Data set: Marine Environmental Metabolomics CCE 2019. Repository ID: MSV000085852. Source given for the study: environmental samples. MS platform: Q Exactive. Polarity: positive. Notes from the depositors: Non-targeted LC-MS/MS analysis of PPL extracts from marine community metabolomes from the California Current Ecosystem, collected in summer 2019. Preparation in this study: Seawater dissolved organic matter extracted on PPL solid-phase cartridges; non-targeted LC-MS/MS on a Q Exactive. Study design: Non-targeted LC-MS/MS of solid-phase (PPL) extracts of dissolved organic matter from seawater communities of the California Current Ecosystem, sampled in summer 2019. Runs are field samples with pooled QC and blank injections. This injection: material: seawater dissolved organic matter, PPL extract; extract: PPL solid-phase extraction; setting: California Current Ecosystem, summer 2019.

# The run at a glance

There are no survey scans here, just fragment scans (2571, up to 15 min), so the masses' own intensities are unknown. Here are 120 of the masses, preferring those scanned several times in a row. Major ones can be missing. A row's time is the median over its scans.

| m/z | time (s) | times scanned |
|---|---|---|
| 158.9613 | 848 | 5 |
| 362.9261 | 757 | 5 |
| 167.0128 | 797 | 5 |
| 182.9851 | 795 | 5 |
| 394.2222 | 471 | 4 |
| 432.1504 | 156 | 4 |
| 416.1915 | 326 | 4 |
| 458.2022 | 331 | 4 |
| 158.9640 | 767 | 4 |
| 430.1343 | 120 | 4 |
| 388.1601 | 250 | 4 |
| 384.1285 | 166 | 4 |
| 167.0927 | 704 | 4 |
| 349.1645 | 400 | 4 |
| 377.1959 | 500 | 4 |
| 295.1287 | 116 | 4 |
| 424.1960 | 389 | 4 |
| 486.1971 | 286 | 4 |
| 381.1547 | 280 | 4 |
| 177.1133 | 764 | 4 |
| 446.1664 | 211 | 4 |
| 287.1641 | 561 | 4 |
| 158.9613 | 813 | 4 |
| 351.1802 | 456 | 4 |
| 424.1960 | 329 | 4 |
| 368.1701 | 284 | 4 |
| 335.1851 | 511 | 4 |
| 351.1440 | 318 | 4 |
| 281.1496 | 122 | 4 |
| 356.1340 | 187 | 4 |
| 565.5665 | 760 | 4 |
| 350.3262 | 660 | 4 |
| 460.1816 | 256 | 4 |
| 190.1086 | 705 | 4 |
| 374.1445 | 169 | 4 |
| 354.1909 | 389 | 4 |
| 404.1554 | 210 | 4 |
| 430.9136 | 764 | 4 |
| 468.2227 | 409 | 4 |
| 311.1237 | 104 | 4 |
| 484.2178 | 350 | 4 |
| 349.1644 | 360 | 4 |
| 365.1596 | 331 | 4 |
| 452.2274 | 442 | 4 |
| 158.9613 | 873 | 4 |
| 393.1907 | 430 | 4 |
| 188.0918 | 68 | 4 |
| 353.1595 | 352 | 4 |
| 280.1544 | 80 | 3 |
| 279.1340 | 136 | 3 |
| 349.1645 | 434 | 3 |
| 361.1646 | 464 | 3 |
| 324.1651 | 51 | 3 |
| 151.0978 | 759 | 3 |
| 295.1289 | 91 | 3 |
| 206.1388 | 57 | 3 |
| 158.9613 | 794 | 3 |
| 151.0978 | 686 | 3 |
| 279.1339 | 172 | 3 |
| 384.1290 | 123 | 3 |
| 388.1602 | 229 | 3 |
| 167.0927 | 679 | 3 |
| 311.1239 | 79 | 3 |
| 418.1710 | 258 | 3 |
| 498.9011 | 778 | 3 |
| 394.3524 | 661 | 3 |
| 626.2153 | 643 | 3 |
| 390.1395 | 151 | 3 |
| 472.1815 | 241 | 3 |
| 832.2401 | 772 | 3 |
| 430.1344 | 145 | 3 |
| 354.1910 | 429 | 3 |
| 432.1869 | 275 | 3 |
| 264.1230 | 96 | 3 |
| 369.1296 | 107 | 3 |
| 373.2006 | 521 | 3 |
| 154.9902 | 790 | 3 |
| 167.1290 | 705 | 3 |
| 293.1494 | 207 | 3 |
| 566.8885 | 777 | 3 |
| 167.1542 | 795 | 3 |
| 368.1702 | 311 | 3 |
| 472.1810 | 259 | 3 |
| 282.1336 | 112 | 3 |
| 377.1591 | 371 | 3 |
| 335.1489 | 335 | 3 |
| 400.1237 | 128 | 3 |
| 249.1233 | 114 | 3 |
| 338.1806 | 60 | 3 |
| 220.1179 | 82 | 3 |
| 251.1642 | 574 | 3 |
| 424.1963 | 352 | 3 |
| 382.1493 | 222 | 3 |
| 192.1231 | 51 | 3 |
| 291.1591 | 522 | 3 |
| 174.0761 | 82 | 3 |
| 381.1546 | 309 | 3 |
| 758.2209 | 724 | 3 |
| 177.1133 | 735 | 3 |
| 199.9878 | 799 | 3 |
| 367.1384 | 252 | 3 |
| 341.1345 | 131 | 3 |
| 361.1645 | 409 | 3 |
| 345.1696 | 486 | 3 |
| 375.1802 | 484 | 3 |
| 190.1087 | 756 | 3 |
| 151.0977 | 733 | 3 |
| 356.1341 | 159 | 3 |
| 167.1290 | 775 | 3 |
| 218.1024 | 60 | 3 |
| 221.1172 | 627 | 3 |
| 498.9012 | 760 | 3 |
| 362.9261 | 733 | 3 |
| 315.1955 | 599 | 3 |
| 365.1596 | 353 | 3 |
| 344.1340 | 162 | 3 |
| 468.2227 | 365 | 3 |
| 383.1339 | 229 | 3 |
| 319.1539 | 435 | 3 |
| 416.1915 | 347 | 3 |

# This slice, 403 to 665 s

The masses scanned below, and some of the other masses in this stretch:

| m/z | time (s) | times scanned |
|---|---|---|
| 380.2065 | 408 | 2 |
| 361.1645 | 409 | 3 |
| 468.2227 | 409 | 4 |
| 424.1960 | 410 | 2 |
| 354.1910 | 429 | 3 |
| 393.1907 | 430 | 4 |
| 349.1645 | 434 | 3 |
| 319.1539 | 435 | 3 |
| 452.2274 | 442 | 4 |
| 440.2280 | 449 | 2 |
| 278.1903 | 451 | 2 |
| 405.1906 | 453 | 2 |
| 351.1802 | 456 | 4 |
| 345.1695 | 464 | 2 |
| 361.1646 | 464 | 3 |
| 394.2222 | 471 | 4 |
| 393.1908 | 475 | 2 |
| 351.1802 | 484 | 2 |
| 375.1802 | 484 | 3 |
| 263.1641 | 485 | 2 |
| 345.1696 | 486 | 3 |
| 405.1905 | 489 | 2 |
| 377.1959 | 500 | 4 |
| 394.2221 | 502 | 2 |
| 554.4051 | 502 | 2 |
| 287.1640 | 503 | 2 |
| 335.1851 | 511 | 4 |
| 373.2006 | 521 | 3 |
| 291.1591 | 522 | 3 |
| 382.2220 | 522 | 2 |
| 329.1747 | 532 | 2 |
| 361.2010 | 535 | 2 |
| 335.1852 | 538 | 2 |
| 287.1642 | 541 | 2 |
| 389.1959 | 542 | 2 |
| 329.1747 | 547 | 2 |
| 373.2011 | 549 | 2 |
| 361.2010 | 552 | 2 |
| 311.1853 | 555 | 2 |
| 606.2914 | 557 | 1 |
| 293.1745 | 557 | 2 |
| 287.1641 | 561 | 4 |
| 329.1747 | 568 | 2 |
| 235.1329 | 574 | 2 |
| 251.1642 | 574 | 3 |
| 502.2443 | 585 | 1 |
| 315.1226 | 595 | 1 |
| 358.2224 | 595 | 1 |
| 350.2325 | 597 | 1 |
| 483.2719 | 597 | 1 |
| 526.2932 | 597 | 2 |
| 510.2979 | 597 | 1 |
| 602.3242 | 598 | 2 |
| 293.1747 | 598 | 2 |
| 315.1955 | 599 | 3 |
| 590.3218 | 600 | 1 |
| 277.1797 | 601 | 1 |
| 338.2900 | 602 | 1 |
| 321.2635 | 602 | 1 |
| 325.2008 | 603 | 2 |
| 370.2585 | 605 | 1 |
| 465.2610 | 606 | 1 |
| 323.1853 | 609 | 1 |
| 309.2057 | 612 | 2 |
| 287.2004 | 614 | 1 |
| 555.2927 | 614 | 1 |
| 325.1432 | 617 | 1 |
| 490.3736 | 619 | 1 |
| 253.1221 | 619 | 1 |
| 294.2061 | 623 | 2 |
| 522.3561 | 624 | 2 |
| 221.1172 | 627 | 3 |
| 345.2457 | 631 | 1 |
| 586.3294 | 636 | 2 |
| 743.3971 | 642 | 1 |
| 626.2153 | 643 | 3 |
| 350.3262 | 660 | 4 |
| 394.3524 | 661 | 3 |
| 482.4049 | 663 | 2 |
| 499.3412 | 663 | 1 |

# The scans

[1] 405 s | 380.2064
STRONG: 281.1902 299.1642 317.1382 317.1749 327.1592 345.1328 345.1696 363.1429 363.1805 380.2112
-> Likely formula C20H26O6 ([M+NH4]+, ion C20H30NO6+). Confidence 0.95.
Peak assignments:
  380.2112 = C20H30NO6+ (precursor)
  363.1805 = C20H27O6+ (loss of NH3)
  327.1592 = C20H23O4+ (loss of 2 H2O + NH3)
  317.1749 = C19H25O4+ (loss of CH5NO2)
  299.1642 = C19H23O3+

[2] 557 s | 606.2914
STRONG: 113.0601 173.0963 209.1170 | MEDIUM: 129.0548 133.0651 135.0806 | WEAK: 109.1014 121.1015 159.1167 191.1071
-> Likely formula C31H40O11 ([M+NH4]+, ion C31H44NO11+). Confidence 0.74.
Peak assignments:
  209.1170 = C12H17O3+
  191.1071 = C12H15O2+
  159.1167 = C12H15+
  135.0806 = C9H11O+
  133.0651 = C9H9O+
  129.0548 = C6H9O3+
  121.1015 = C9H13+
  113.0601 = C6H9O2+
  109.1014 = C8H13+

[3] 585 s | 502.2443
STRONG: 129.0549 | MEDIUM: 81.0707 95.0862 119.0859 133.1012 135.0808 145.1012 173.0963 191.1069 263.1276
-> Tentatively C=CC(=O)OCC(O)COc1ccc(C(C)(C)c2ccc(OCC(O)COC(=O)C=C)cc2)cc1 or a related isomer (C27H32O8, [M+NH4]+). Confidence 0.51.
Candidates for C27H32O8 [M+NH4]+, with the chance of each:
  C=CC(=O)OCC(O)COc1ccc(C(C)(C)c2ccc(OCC(O)COC(=O)C=C)cc2)cc1: 18%
  not listed: 82%
Peak assignments:
  191.1069 = C12H15O2+
  135.0808 = C9H11O+
  133.1012 = C10H13+
  129.0549 = C6H9O3+
  119.0859 = C9H11+
  95.0862 = C7H11+
  81.0707 = C6H9+

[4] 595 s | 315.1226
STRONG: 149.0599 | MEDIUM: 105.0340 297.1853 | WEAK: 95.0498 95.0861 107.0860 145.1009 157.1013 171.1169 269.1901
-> [M+H]+ of C18H18O5; probably Diethylene glycol dibenzoate, O=C(OCCOCCOC(=O)c1ccccc1)c1ccccc1 or a near isomer. Confidence 0.78.
Candidates for C18H18O5 [M+H]+, with the chance of each:
  Diethylene glycol dibenzoate, O=C(OCCOCCOC(=O)c1ccccc1)c1ccccc1: 30%
  not listed: 70%
Peak assignments:
  149.0599 = C9H9O2+
  105.0340 = C7H5O+

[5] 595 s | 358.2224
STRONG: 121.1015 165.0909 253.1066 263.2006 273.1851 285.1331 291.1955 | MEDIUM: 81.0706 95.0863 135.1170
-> Likely formula C18H28O6 ([M+NH4]+, ion C18H32NO6+). A better scan would help confirm this. Confidence 0.84.
Peak assignments:
  263.2006 = C17H27O2+ (loss of CH5NO4)
  165.0909 = C10H13O2+
  135.1170 = C10H15+
  121.1015 = C9H13+
  95.0863 = C7H11+
  81.0706 = C6H9+

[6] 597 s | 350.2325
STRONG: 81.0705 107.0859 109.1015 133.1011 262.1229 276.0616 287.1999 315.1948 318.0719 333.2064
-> Likely formula C20H28O4 ([M+NH4]+, ion C20H32NO4+). Confidence 0.95.
Peak assignments:
  333.2064 = C20H29O4+ (loss of NH3)
  133.1011 = C10H13+
  109.1015 = C8H13+
  107.0859 = C8H11+
  81.0705 = C6H9+

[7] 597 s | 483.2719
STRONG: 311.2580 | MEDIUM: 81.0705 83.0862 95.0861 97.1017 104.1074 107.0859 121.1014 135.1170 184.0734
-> The ion is C22H44O9P+.

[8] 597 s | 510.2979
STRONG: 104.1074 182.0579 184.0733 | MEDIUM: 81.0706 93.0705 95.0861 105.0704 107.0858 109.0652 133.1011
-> Formula candidates: C27H45NO6P+ 0.51. Top candidate: [M+H]+ of C27H44NO6P. Under C27H45NO6P+: assigned ions: 184.0733 C5H15NO4P+, 182.0579 C5H13NO4P+, 133.1011 C10H13+, 109.0652 C7H9O+, 107.0858 C8H11+, 105.0704 C8H9+, 104.1074 C5H14NO+, 95.0861 C7H11+, 93.0705 C7H9+, 81.0706 C6H9+.

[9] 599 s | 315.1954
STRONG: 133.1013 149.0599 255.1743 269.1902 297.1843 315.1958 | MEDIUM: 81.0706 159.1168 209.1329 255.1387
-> The ion is C20H27O3+. Confidence 0.99.
Peak assignments:
  315.1958 = C20H27O3+ (precursor)
  269.1902 = C19H25O+ (loss of CH2O2)
  255.1743 = C18H23O+ (loss of C2H4O2)
  255.1387 = C17H19O2+ (loss of C3H8O)
  209.1329 = C16H17+
  159.1168 = C12H15+
  149.0599 = C9H9O2+
  133.1013 = C10H13+
  81.0706 = C6H9+

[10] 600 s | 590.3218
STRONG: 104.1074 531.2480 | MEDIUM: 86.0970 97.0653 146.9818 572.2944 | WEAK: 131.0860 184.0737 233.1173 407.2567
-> Tentatively the lipid LPC 22:6 (C30H50NO7P, [M+Na]+). Confidence 0.66.
Peak assignments:
  146.9818 = C2H5NaO4P+
  131.0860 = C10H11+
  104.1074 = C5H14NO+
  97.0653 = C6H9O+
  86.0970 = C5H12N+

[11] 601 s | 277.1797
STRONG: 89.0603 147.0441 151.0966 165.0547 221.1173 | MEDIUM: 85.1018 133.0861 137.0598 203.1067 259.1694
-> Tentatively 3,5-Di-tert-butyl-4-hydroxycinnamic acid, (E)-, CC(C)(C)c1cc(C=CC(=O)O)cc(C(C)(C)C)c1O or a related isomer (C17H24O3, [M+H]+). Confidence 0.51.
Candidates for C17H24O3 [M+H]+, with the chance of each:
  3,5-Di-tert-butyl-4-hydroxycinnamic acid, (E)-, CC(C)(C)c1cc(C=CC(=O)O)cc(C(C)(C)C)c1O: 17%
  not listed: 83%
Peak assignments:
  259.1694 = C17H23O2+ (loss of H2O)
  221.1173 = C13H17O3+ (loss of C4H8)
  203.1067 = C13H15O2+ (loss of C4H10O)
  165.0547 = C9H9O3+
  147.0441 = C9H7O2+
  137.0598 = C8H9O2+
  85.1018 = C6H13+

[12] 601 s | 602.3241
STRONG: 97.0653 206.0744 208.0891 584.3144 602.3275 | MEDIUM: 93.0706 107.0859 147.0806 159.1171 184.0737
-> Losses from the precursor: H2O to 584.3144. Low-mass fragments fit 159.1171 C12H15+, 107.0859 C8H11+, 97.0653 C6H9O+, 93.0706 C7H9+.

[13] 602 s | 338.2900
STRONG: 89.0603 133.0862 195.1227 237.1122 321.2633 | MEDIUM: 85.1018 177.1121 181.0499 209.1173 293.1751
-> Tentatively 2-[2-[2-(2-nonoxyethoxy)ethoxy]ethoxy]ethanol, CCCCCCCCCOCCOCCOCCOCCO or a related isomer (C17H36O5, [M+NH4]+). Confidence 0.50.
Candidates for C17H36O5 [M+NH4]+, with the chance of each:
  2-[2-[2-(2-nonoxyethoxy)ethoxy]ethoxy]ethanol, CCCCCCCCCOCCOCCOCCOCCO: 18%
  not listed: 82%
Peak assignments:
  195.1227 = C8H19O5+
  85.1018 = C6H13+

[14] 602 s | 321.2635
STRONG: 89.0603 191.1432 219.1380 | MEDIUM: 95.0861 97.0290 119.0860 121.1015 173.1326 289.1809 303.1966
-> Appears at about the same time as scan 13, and together they fit one molecule, C17H36O5, as [M+NH4]+ there and [M+H]+ here. That would make the ion C17H37O5+.
Candidates for C17H36O5 [M+H]+, with the chance of each:
  2-[2-[2-(2-nonoxyethoxy)ethoxy]ethoxy]ethanol, CCCCCCCCCOCCOCCOCCOCCO: 24%
  not listed: 76%
Peak assignments:
  173.1326 = C13H17+
  121.1015 = C9H13+
  119.0860 = C9H11+
  97.0290 = C5H5O2+
  95.0861 = C7H11+

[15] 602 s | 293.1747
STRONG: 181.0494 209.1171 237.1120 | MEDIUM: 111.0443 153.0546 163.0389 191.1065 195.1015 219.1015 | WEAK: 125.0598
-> Likely formula C17H24O4 ([M+H]+, ion C17H25O4+). Confidence 0.84.
Peak assignments:
  219.1015 = C13H15O3+ (loss of C4H10O)
  209.1171 = C12H17O3+ (loss of C5H8O)
  195.1015 = C11H15O3+ (loss of C6H10O)
  191.1065 = C12H15O2+
  181.0494 = C9H9O4+
  163.0389 = C9H7O3+
  153.0546 = C8H9O3+
  111.0443 = C6H7O2+

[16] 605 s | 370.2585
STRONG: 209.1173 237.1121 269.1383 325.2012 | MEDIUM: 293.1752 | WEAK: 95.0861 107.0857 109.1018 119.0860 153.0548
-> Ion formula probably C20H36NO5+. Confidence 0.58.
Peak assignments:
  325.2012 = C18H29O5+ (loss of C2H7N)
  293.1752 = C17H25O4+
  269.1383 = C14H21O5+
  209.1173 = C12H17O3+
  109.1018 = C8H13+
  95.0861 = C7H11+

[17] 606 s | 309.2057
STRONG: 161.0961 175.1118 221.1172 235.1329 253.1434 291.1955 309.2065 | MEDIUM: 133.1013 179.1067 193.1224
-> Likely formula C18H28O4 ([M+H]+, ion C18H29O4+). Confidence 0.74.
Peak assignments:
  309.2065 = C18H29O4+ (precursor)
  291.1955 = C18H27O3+ (loss of H2O)
  253.1434 = C14H21O4+ (loss of C4H8)
  235.1329 = C14H19O3+ (loss of C4H10O)
  221.1172 = C13H17O3+ (loss of C5H12O)
  193.1224 = C12H17O2+
  179.1067 = C11H15O2+
  175.1118 = C12H15O+
  161.0961 = C11H13O+
  133.1013 = C10H13+

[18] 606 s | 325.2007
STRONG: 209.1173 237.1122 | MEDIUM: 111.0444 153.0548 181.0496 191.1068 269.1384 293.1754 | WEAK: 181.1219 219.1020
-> Likely formula C18H28O5 ([M+H]+, ion C18H29O5+). Confidence 0.84.
Peak assignments:
  293.1754 = C17H25O4+ (loss of CH4O)
  269.1384 = C14H21O5+ (loss of C4H8)
  237.1122 = C13H17O4+ (loss of C5H12O)
  209.1173 = C12H17O3+
  191.1068 = C12H15O2+
  181.0496 = C9H9O4+
  153.0548 = C8H9O3+
  111.0444 = C6H7O2+

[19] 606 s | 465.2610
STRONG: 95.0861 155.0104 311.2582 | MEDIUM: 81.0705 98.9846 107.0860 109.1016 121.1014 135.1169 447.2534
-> Ion formula probably C22H42O8P+. A better scan would help confirm this. Confidence 0.75.
Peak assignments:
  447.2534 = C22H40O7P+ (loss of H2O)
  311.2582 = C19H35O3+
  155.0104 = C3H8O5P+
  135.1169 = C10H15+
  121.1014 = C9H13+
  109.1016 = C8H13+
  107.0860 = C8H11+
  98.9846 = H4O4P+
  95.0861 = C7H11+
  81.0705 = C6H9+

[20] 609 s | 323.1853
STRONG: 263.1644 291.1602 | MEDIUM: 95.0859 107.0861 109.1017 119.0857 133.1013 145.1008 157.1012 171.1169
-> Likely formula C18H26O5 ([M+H]+, ion C18H27O5+). Confidence 0.90.
Peak assignments:
  291.1602 = C17H23O4+ (loss of CH4O)
  263.1644 = C16H23O3+ (loss of C2H4O2)
  171.1169 = C13H15+
  133.1013 = C10H13+
  119.0857 = C9H11+
  109.1017 = C8H13+
  107.0861 = C8H11+
  95.0859 = C7H11+

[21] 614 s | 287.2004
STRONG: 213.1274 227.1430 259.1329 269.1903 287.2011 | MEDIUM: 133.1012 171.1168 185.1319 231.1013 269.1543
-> The ion is C19H27O2+. Confidence 1.00.
Peak assignments:
  287.2011 = C19H27O2+ (precursor)
  269.1903 = C19H25O+ (loss of H2O)
  227.1430 = C16H19O+ (loss of C3H8O)
  213.1274 = C15H17O+ (loss of C4H10O)
  171.1168 = C13H15+
  133.1012 = C10H13+

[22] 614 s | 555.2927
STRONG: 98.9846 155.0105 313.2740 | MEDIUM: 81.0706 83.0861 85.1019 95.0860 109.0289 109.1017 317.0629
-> Likely the lipid LPI 16:0 (C25H49O12P, [M+H-H2O]+). Confidence 0.81.
Peak assignments:
  313.2740 = C19H37O3+
  155.0105 = C3H8O5P+
  109.1017 = C8H13+
  109.0289 = C6H5O2+
  98.9846 = H4O4P+
  95.0860 = C7H11+
  85.1019 = C6H13+
  83.0861 = C6H11+
  81.0706 = C6H9+

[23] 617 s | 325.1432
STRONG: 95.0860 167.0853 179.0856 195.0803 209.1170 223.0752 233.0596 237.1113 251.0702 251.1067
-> Likely formula C20H20O4 ([M+H]+, ion C20H21O4+). Confidence 0.74.
Peak assignments:
  251.1067 = C17H15O2+ (loss of C3H6O2)
  251.0702 = C16H11O3+ (loss of C4H10O)
  223.0752 = C15H11O2+
  209.1170 = C12H17O3+
  195.0803 = C14H11O+
  179.0856 = C14H11+
  167.0853 = C13H11+
  95.0860 = C7H11+

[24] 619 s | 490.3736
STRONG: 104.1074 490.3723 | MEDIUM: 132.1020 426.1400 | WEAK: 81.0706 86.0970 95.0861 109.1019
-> Low-mass fragments fit 132.1020 C6H14NO2+, 104.1074 C5H14NO+. Commonly read as 104.1074 (choline), though other structures fit. Formula candidates: C26H52NO7+ 0.76.

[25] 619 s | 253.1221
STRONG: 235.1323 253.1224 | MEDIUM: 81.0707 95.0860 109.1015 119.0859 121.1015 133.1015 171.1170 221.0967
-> The ion is C17H17O2+. A better scan would help confirm this.

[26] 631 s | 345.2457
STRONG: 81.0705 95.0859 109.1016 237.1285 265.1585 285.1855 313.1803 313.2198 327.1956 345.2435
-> Losses from the precursor: CH4O to 313.2198. Low-mass fragments fit 109.1016 C8H13+, 95.0859 C7H11+, 81.0705 C6H9+.

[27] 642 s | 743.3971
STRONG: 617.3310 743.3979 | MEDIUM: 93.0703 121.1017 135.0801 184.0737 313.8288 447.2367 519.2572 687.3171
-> Low-mass fragments fit 121.1017 C9H13+, 93.0703 C7H9+.

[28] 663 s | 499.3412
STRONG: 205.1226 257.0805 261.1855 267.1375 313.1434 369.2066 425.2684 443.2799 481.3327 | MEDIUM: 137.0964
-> The ion is C31H47O5+. Confidence 0.98.
Peak assignments:
  481.3327 = C31H45O4+ (loss of H2O)
  443.2799 = C27H39O5+ (loss of C4H8)
  369.2066 = C23H29O4+
  261.1855 = C17H25O2+
  205.1226 = C13H17O2+
  137.0964 = C9H13O+

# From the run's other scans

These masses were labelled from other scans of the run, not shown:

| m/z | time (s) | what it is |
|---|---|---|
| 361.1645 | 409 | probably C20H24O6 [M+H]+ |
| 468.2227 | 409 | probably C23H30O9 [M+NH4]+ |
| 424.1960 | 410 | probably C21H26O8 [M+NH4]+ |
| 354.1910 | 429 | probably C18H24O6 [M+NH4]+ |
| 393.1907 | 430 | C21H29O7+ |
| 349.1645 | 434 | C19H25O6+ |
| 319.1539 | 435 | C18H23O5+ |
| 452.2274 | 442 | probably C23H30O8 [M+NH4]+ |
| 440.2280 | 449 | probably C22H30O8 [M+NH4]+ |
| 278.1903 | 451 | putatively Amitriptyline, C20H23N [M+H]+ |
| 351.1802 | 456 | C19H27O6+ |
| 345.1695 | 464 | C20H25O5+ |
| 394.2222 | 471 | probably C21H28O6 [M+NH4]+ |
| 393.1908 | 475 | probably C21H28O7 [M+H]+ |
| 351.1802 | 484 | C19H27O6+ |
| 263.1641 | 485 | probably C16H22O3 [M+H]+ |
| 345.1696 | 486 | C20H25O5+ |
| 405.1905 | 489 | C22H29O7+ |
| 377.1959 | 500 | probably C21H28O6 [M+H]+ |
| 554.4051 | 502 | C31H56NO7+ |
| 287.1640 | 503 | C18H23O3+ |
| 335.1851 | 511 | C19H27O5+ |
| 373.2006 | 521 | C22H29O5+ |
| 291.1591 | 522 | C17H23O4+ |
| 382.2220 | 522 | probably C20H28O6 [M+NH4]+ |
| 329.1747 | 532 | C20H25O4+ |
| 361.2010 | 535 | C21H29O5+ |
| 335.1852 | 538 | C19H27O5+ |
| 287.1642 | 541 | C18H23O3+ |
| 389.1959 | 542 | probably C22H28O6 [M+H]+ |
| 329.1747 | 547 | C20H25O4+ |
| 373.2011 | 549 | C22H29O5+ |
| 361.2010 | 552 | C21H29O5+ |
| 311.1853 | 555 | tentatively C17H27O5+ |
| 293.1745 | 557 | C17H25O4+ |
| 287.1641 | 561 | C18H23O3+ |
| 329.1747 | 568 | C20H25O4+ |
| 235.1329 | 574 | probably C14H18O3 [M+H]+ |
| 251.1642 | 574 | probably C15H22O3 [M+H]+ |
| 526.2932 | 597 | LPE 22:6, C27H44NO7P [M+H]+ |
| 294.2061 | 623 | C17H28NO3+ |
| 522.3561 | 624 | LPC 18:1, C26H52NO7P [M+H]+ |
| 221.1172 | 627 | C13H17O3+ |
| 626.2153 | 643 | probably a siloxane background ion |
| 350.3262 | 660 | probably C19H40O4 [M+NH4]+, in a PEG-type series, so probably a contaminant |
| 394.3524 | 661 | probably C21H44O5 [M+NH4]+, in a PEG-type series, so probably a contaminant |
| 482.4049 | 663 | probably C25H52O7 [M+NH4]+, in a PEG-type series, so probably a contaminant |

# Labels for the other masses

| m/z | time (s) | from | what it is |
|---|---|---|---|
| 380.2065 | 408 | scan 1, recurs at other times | probably C20H26O6 [M+NH4]+ (perhaps background, or a peak's tail) |
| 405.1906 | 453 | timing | probably [M+H-H2O]+ of the molecule that gives 440.2280 (C22H30O8) |
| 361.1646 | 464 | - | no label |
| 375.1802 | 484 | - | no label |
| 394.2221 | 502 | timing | probably [M+NH4]+ of the molecule that gives 377.1959 (C21H28O6) |
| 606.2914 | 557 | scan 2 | probably C31H40O11 [M+NH4]+ |
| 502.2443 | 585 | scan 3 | tentatively C=CC(=O)OCC(O)COc1ccc(C(C)(C)c2ccc(OCC(O)COC(=O)C=C)cc2)cc1 or an isomer, C27H32O8 [M+NH4]+, usually a lab contaminant |
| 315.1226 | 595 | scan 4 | likely Diethylene glycol dibenzoate or an isomer, C18H18O5 [M+H]+, usually a lab contaminant |
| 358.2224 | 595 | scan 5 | probably C18H28O6 [M+NH4]+ |
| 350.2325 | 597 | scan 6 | probably C20H28O4 [M+NH4]+ |
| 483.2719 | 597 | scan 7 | probably C22H44O9P+ |
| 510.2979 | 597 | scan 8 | no label |
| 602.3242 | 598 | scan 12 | no label |
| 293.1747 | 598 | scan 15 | probably C17H24O4 [M+H]+ |
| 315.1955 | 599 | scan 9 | C20H27O3+ |
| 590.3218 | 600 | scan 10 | tentatively LPC 22:6, C30H50NO7P [M+Na]+ |
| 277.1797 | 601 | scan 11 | tentatively 3,5-Di-tert-butyl-4-hydroxycinnamic acid, (E)- or an isomer, C17H24O3 [M+H]+, usually a lab contaminant |
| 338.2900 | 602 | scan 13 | tentatively 2-[2-[2-(2-nonoxyethoxy)ethoxy]ethoxy]ethanol or an isomer, C17H36O5 [M+NH4]+, usually a lab contaminant |
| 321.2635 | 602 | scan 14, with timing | probably [M+H]+ of the molecule that gives 338.2900 (C17H36O5), usually a lab contaminant |
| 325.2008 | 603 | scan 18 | probably C18H28O5 [M+H]+ |
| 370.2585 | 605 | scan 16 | tentatively C20H36NO5+ |
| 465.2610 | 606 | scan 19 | tentatively C22H42O8P+ |
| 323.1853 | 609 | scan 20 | probably C18H26O5 [M+H]+ |
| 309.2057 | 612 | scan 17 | probably C18H28O4 [M+H]+ |
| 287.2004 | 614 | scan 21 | C19H27O2+ |
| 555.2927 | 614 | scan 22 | likely LPI 16:0, C25H49O12P [M+H-H2O]+ |
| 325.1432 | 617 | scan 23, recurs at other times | probably C20H20O4 [M+H]+ (perhaps background, or a peak's tail) |
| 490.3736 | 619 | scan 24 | no label |
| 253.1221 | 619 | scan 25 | probably C17H17O2+ |
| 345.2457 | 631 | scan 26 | no label |
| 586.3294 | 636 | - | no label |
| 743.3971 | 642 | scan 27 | no label |
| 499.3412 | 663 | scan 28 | C31H47O5+ |

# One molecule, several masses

- At 449 s, 2 masses probably come from one molecule, C22H30O8: 440.2280 [M+NH4]+ and 405.1906 [M+H-H2O]+.
- At 500 s, 2 masses probably come from one molecule, C21H28O6: 377.1959 [M+H]+ and 394.2221 [M+NH4]+.
- At 602 s, 2 masses probably come from one molecule, tentatively 2-[2-[2-(2-nonoxyethoxy)ethoxy]ethoxy]ethanol or an isomer (C17H36O5), usually a lab contaminant: 338.2900 [M+NH4]+ and 321.2635 [M+H]+.